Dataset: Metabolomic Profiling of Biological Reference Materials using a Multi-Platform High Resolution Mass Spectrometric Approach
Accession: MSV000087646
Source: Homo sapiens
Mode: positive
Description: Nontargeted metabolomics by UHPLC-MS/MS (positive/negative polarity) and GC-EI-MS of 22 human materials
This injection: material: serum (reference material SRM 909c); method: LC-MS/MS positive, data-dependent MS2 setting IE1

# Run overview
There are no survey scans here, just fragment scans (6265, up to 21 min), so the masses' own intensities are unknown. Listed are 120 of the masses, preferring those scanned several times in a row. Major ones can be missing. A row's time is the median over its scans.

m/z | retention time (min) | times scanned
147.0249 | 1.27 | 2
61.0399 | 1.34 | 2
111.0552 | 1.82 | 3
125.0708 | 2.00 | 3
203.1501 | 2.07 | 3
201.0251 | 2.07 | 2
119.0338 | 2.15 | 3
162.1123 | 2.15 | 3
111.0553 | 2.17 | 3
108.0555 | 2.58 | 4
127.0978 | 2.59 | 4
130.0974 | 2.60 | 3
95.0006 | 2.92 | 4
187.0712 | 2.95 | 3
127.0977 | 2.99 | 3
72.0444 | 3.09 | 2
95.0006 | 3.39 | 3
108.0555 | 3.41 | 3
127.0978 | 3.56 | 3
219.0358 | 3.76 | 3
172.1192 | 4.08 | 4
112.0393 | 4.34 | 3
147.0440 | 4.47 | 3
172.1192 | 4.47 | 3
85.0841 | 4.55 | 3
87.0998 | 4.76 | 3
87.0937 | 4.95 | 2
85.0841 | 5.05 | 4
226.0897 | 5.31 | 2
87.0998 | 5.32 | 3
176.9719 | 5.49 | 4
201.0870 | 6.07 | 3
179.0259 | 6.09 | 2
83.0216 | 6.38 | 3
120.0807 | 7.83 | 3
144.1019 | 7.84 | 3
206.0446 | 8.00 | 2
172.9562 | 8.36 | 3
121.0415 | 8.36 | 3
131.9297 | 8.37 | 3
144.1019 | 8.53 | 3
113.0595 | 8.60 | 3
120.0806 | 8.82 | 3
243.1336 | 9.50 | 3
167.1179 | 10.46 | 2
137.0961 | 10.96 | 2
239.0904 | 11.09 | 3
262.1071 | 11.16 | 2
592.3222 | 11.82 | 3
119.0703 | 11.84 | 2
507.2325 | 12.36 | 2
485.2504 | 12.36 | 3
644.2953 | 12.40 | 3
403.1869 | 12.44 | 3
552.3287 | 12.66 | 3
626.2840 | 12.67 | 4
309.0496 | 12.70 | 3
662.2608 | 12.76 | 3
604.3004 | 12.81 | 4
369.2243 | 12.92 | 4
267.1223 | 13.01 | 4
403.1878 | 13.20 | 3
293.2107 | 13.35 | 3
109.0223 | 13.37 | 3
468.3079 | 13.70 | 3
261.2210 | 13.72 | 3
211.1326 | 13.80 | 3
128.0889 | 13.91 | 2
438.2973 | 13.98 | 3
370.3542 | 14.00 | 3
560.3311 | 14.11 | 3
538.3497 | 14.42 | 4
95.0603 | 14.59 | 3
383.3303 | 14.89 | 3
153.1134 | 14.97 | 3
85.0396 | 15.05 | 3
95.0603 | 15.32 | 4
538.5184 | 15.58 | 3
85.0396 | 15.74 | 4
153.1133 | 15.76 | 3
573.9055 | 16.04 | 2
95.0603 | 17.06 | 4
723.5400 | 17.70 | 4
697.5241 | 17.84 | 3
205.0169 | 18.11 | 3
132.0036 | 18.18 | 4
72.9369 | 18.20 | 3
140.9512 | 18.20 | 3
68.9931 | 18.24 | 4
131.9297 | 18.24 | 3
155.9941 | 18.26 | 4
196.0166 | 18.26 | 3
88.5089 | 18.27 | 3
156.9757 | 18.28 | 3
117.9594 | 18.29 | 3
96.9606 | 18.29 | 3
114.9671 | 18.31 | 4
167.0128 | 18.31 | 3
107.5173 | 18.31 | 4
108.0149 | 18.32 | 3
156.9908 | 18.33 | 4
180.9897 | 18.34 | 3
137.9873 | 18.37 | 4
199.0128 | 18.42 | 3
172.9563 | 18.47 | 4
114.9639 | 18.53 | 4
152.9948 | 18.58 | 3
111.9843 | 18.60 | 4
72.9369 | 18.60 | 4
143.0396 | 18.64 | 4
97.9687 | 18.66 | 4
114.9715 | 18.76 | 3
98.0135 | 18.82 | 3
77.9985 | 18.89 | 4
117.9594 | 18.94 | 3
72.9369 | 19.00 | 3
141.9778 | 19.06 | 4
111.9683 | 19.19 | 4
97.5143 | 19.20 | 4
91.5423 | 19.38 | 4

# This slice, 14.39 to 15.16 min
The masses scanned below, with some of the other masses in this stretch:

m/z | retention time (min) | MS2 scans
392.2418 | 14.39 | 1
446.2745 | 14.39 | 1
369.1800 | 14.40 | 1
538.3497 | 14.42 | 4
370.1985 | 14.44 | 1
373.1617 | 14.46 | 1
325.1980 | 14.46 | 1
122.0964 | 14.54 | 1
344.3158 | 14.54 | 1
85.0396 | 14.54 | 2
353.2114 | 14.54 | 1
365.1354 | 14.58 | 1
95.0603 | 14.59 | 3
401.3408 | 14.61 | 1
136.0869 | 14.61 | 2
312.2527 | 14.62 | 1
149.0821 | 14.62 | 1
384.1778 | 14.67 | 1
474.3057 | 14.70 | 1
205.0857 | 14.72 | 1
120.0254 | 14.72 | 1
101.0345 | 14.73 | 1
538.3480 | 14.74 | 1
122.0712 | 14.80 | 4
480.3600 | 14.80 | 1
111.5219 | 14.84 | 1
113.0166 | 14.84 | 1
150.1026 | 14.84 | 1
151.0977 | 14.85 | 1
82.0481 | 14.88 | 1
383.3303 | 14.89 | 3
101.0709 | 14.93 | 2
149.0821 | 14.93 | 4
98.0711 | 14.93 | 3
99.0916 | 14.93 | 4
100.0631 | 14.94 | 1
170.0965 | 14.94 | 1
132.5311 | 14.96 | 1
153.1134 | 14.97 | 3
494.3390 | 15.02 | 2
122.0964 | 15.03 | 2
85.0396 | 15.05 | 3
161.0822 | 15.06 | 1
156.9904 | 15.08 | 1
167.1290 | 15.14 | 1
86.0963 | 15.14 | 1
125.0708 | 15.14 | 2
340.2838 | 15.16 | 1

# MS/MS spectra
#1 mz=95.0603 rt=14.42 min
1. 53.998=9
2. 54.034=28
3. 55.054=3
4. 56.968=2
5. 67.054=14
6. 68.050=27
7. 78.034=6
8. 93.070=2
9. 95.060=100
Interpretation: Assigned product ions: 78.034 C5H4N+, 68.050 C4H6N+, 54.034 C3H4N+. The ion is C5H7N2+.

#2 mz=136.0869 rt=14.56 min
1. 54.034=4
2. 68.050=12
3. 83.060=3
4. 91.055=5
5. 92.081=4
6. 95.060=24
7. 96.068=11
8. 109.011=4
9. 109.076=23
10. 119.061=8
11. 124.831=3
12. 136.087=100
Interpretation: The ion is C7H10N3+.

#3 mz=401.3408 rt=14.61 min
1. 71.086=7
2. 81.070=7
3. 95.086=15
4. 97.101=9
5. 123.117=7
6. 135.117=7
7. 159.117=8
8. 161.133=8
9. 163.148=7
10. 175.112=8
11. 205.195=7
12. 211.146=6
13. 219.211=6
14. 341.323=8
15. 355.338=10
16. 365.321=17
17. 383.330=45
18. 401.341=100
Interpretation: Assigned product ions: 383.330 C27H43O+, 365.321 C27H41+, 95.086 C7H11+. The ion is C27H45O2+.

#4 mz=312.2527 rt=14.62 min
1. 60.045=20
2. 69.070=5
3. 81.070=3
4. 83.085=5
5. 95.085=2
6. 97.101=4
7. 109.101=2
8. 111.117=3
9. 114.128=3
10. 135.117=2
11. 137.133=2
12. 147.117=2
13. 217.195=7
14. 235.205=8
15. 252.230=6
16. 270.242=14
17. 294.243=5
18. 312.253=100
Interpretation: Fragments: 270.242 C16H32NO2+, 60.045 C2H6NO+. The ion is C18H34NO3+.

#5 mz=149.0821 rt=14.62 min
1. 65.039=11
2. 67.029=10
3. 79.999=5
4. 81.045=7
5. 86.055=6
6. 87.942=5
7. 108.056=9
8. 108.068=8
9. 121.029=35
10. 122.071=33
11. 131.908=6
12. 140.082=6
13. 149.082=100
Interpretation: Neutral losses: HCN to 122.071. Fragment formulas: 122.071 C6H8N3+, 67.029 C3H3N2+, 65.039 C5H5+. Ion C7H9N4+, likely [M+H]+ of C7H8N4; structure open.
Candidates for C7H8N4 [M+H]+, with the chance of each: 5,7-dimethyl-[1,2,4]triazolo[1,5-a]pyrimidine, Cc1cc(C)n2ncnc2n1, p=11%; (4,6-Dimethylpyrimidin-2-yl)cyanamide, Cc1cc(C)nc(NC#N)n1, p=6%; 5,7-Dimethyl-[1,2,4]triazolo[4,3-a]pyrimidine, Cc1cc(C)n2cnnc2n1, p=4%; other, p=79%

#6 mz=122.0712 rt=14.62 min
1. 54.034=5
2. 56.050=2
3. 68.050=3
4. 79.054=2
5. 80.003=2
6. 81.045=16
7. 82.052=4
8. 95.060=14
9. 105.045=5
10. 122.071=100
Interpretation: Fragment formulas: 105.045 C6H5N2+, 95.060 C5H7N2+, 81.045 C4H5N2+, 68.050 C4H6N+, 56.050 C3H6N+, 54.034 C3H4N+. The ion is C6H8N3+.

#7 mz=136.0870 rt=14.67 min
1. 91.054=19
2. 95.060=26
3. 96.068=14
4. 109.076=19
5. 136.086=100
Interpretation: Fragment formulas: 109.076 C6H9N2+, 95.060 C5H7N2+. The ion is C7H10N3+.

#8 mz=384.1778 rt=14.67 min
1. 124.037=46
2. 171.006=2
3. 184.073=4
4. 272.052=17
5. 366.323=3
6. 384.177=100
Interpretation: Best ion formula, uncertain: C20H27NNaO5+. This ion alone may not settle the call.

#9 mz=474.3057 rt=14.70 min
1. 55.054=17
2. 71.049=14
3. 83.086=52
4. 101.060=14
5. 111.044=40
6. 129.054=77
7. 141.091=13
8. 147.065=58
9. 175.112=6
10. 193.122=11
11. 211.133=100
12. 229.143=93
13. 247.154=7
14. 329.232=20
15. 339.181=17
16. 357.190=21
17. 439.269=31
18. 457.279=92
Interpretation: Assigned ions: 229.143 C12H21O4+, 211.133 C12H19O3+. The ion is C24H44NO8+.

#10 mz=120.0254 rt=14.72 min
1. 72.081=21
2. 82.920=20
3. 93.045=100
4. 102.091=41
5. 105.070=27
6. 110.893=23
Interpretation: Formula: undetermined. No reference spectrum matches.

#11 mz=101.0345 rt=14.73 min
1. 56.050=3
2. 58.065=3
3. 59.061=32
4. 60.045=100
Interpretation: Best ion formula, uncertain: C3H5N2O2+. Some main peaks are unassigned, so the spectrum may be mixed.

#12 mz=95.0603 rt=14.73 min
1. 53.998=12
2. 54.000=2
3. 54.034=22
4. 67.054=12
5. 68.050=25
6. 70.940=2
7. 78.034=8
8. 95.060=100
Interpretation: Fragment formulas: 78.034 C5H4N+, 68.050 C4H6N+, 54.034 C3H4N+. The ion is C5H7N2+.

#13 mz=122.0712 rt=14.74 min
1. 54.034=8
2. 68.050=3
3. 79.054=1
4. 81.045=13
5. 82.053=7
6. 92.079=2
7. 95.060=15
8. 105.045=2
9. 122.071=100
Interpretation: Assigned ions: 95.060 C5H7N2+, 81.045 C4H5N2+, 68.050 C4H6N+, 54.034 C3H4N+. The ion is C6H8N3+.

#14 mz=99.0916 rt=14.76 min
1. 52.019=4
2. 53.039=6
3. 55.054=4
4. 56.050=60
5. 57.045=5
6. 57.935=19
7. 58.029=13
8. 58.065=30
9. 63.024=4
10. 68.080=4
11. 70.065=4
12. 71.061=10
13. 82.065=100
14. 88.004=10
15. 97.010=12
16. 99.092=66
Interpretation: Fragment formulas: 82.065 C5H8N+, 71.061 C3H7N2+, 58.065 C3H8N+, 57.045 C2H5N2+, 56.050 C3H6N+, 53.039 C4H5+. Ion C5H11N2+, likely [M+H]+ of C5H10N2; structure open.

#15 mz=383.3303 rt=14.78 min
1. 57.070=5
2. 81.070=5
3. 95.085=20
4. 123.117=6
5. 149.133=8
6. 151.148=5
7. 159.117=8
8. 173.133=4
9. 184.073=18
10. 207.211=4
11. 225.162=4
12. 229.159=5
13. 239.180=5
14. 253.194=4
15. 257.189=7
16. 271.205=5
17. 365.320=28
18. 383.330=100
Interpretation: Neutral losses: H2O to 365.320. Small ions: 159.117 C12H15+, 149.133 C11H17+, 123.117 C9H15+, 95.085 C7H11+, 81.070 C6H9+. Formula: undetermined. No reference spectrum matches.

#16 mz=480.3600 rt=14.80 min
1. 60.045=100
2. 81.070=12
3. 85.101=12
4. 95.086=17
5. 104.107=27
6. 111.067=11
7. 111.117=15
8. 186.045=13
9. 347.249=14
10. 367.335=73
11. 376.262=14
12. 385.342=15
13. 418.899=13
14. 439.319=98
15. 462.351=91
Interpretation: Neutral losses: H2O to 462.351. Small ions: 111.117 C8H15+, 104.107 C5H14NO+, 95.086 C7H11+, 81.070 C6H9+, 60.045 C2H6NO+. Often a marker: 104.107 (choline); isomers are possible. Formula: undetermined. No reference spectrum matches.

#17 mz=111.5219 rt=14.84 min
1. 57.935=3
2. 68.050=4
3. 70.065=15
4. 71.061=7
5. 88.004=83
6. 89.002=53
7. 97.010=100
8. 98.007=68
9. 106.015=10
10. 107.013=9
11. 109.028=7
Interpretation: Formula: undetermined. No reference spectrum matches.

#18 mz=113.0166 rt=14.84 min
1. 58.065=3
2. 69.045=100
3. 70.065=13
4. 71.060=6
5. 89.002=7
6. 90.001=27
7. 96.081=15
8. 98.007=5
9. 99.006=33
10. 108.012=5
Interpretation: Formula: undetermined. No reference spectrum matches.

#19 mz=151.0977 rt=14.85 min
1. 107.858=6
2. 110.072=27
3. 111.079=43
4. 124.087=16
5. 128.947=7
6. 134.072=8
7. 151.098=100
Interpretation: Fragment formulas: 134.072 C7H8N3+, 124.087 C6H10N3+, 110.072 C5H8N3+. The ion is C7H11N4+.

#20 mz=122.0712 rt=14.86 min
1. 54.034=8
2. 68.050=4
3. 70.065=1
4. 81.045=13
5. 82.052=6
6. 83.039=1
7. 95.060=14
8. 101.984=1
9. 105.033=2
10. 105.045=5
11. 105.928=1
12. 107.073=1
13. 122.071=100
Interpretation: Assigned ions: 95.060 C5H7N2+, 81.045 C4H5N2+. The ion is C6H8N3+.

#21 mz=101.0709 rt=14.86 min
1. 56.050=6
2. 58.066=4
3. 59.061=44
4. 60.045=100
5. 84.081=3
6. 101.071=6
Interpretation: Fragment formulas: 60.045 C2H6NO+, 59.061 C2H7N2+, 58.066 C3H8N+, 56.050 C3H6N+. The ion is C4H9N2O+.

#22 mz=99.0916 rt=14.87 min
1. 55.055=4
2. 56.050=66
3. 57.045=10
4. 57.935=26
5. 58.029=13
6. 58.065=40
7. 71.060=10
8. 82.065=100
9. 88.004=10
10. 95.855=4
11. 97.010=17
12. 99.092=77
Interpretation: Assigned product ions: 82.065 C5H8N+, 58.065 C3H8N+, 56.050 C3H6N+. The ion is C5H11N2+.

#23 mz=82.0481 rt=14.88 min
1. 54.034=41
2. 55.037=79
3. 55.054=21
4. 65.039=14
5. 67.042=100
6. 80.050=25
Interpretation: Neutral losses: HCN to 55.037. The ion is C4H5N2+. What was isolated is the M+1 isotope of that ion.

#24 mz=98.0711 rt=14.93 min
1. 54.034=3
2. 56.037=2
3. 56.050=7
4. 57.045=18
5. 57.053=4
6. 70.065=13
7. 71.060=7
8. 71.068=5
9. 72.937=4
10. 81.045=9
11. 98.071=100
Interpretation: Peaks explained: 81.045 C4H5N2+, 57.045 C2H5N2+. The ion is C4H8N3+.

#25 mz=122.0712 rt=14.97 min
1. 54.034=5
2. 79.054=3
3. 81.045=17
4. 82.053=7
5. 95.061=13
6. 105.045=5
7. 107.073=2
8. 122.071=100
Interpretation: Fragments: 105.045 C6H5N2+, 95.061 C5H7N2+, 81.045 C4H5N2+, 54.034 C3H4N+. The ion is C6H8N3+.

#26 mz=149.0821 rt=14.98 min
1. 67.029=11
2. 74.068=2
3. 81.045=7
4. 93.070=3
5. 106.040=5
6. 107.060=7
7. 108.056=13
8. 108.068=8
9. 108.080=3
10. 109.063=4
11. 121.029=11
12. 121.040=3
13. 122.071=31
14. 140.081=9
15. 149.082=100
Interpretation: Assigned ions: 122.071 C6H8N3+, 108.056 C5H6N3+, 107.060 C6H7N2+, 67.029 C3H3N2+. The ion is C7H9N4+.

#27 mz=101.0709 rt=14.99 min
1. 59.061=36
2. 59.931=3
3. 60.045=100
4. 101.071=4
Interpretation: Assigned product ions: 60.045 C2H6NO+, 59.061 C2H7N2+. The ion is C4H9N2O+.

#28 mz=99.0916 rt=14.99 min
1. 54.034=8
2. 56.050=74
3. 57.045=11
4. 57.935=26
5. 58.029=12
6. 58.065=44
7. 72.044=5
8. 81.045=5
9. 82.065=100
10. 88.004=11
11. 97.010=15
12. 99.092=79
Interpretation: Fragment formulas: 82.065 C5H8N+, 56.050 C3H6N+. The ion is C5H11N2+.

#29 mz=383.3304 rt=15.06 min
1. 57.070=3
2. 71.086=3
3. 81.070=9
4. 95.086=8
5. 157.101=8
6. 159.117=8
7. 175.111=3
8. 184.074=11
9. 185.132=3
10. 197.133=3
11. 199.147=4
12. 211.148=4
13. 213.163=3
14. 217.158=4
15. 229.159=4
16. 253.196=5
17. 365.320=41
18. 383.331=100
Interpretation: Peaks explained: 365.320 C27H41+, 81.070 C6H9+. The ion is C27H43O+.
Candidates for C27H46O3 [M+H-2H2O]+, with the chance of each: cholestan-6-oxo-3,5-diol (LMST01010126), CC(C)CCCC(C)C1CCC2C3CC(=O)C4(O)CC(O)CCC4(C)C3CCC12C, p=8%; CC(C)CCCC(C)C1CCC2C3C(O)C(O)C4=CC(O)CCC4(C)C3CCC12C, p=4%; other, p=88%

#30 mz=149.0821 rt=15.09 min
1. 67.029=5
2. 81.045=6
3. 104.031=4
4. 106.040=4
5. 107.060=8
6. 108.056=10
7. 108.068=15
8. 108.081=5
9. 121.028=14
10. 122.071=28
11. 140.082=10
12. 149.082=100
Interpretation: The ion is C7H9N4+.

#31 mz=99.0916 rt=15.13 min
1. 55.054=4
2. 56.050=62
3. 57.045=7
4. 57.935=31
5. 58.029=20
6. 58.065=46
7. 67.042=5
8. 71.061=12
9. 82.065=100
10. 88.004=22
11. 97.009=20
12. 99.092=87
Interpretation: Assigned product ions: 82.065 C5H8N+, 71.061 C3H7N2+, 58.065 C3H8N+, 57.045 C2H5N2+, 56.050 C3H6N+, 55.054 C4H7+. The ion is C5H11N2+.

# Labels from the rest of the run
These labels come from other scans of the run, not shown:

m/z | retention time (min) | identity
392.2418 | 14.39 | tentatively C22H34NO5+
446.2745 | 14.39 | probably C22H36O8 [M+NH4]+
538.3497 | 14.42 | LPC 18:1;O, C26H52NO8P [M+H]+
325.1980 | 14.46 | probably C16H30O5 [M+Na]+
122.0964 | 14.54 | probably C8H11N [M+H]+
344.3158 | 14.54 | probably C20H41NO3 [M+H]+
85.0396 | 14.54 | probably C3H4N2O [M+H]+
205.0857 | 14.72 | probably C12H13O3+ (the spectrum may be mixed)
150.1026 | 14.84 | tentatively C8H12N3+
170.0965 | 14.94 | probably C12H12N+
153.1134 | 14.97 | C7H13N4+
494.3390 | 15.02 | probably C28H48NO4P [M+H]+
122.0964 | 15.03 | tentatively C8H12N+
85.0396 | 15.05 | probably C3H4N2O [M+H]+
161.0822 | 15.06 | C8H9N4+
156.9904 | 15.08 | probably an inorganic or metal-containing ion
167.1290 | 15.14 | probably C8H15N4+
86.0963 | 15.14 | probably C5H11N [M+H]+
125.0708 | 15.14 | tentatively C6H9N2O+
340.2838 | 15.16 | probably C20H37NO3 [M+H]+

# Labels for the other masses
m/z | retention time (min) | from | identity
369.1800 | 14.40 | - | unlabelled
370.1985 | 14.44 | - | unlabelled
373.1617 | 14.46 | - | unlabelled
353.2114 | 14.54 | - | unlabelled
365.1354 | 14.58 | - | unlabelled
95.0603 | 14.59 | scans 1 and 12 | C5H7N2+
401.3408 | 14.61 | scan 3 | C27H45O2+
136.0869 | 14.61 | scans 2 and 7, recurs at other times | C7H10N3+ (perhaps background, or a peak's tail)
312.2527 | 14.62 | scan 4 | C18H34NO3+
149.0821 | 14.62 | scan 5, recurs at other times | probably C7H8N4 [M+H]+ (perhaps background, or a peak's tail)
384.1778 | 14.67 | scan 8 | tentatively C20H27NNaO5+
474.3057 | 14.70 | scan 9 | C24H44NO8+
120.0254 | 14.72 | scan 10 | unlabelled
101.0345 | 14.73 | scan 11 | tentatively C3H5N2O2+ (the spectrum may be mixed)
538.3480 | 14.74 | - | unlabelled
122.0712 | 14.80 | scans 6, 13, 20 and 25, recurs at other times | C6H8N3+ (perhaps background, or a peak's tail)
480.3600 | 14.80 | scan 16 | unlabelled
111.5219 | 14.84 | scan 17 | unlabelled
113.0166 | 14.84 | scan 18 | unlabelled
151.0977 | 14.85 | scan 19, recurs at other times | C7H11N4+ (perhaps background, or a peak's tail)
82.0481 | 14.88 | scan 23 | perhaps an isotope peak of C4H5N2+
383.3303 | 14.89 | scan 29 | C27H43O+
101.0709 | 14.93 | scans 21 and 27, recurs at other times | C4H9N2O+ (perhaps background, or a peak's tail)
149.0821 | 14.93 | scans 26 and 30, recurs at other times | C7H9N4+ (perhaps background, or a peak's tail)
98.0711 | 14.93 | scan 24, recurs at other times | C4H8N3+ (perhaps background, or a peak's tail)
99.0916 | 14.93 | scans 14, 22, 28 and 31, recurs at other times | probably C5H10N2 [M+H]+ (perhaps background, or a peak's tail)
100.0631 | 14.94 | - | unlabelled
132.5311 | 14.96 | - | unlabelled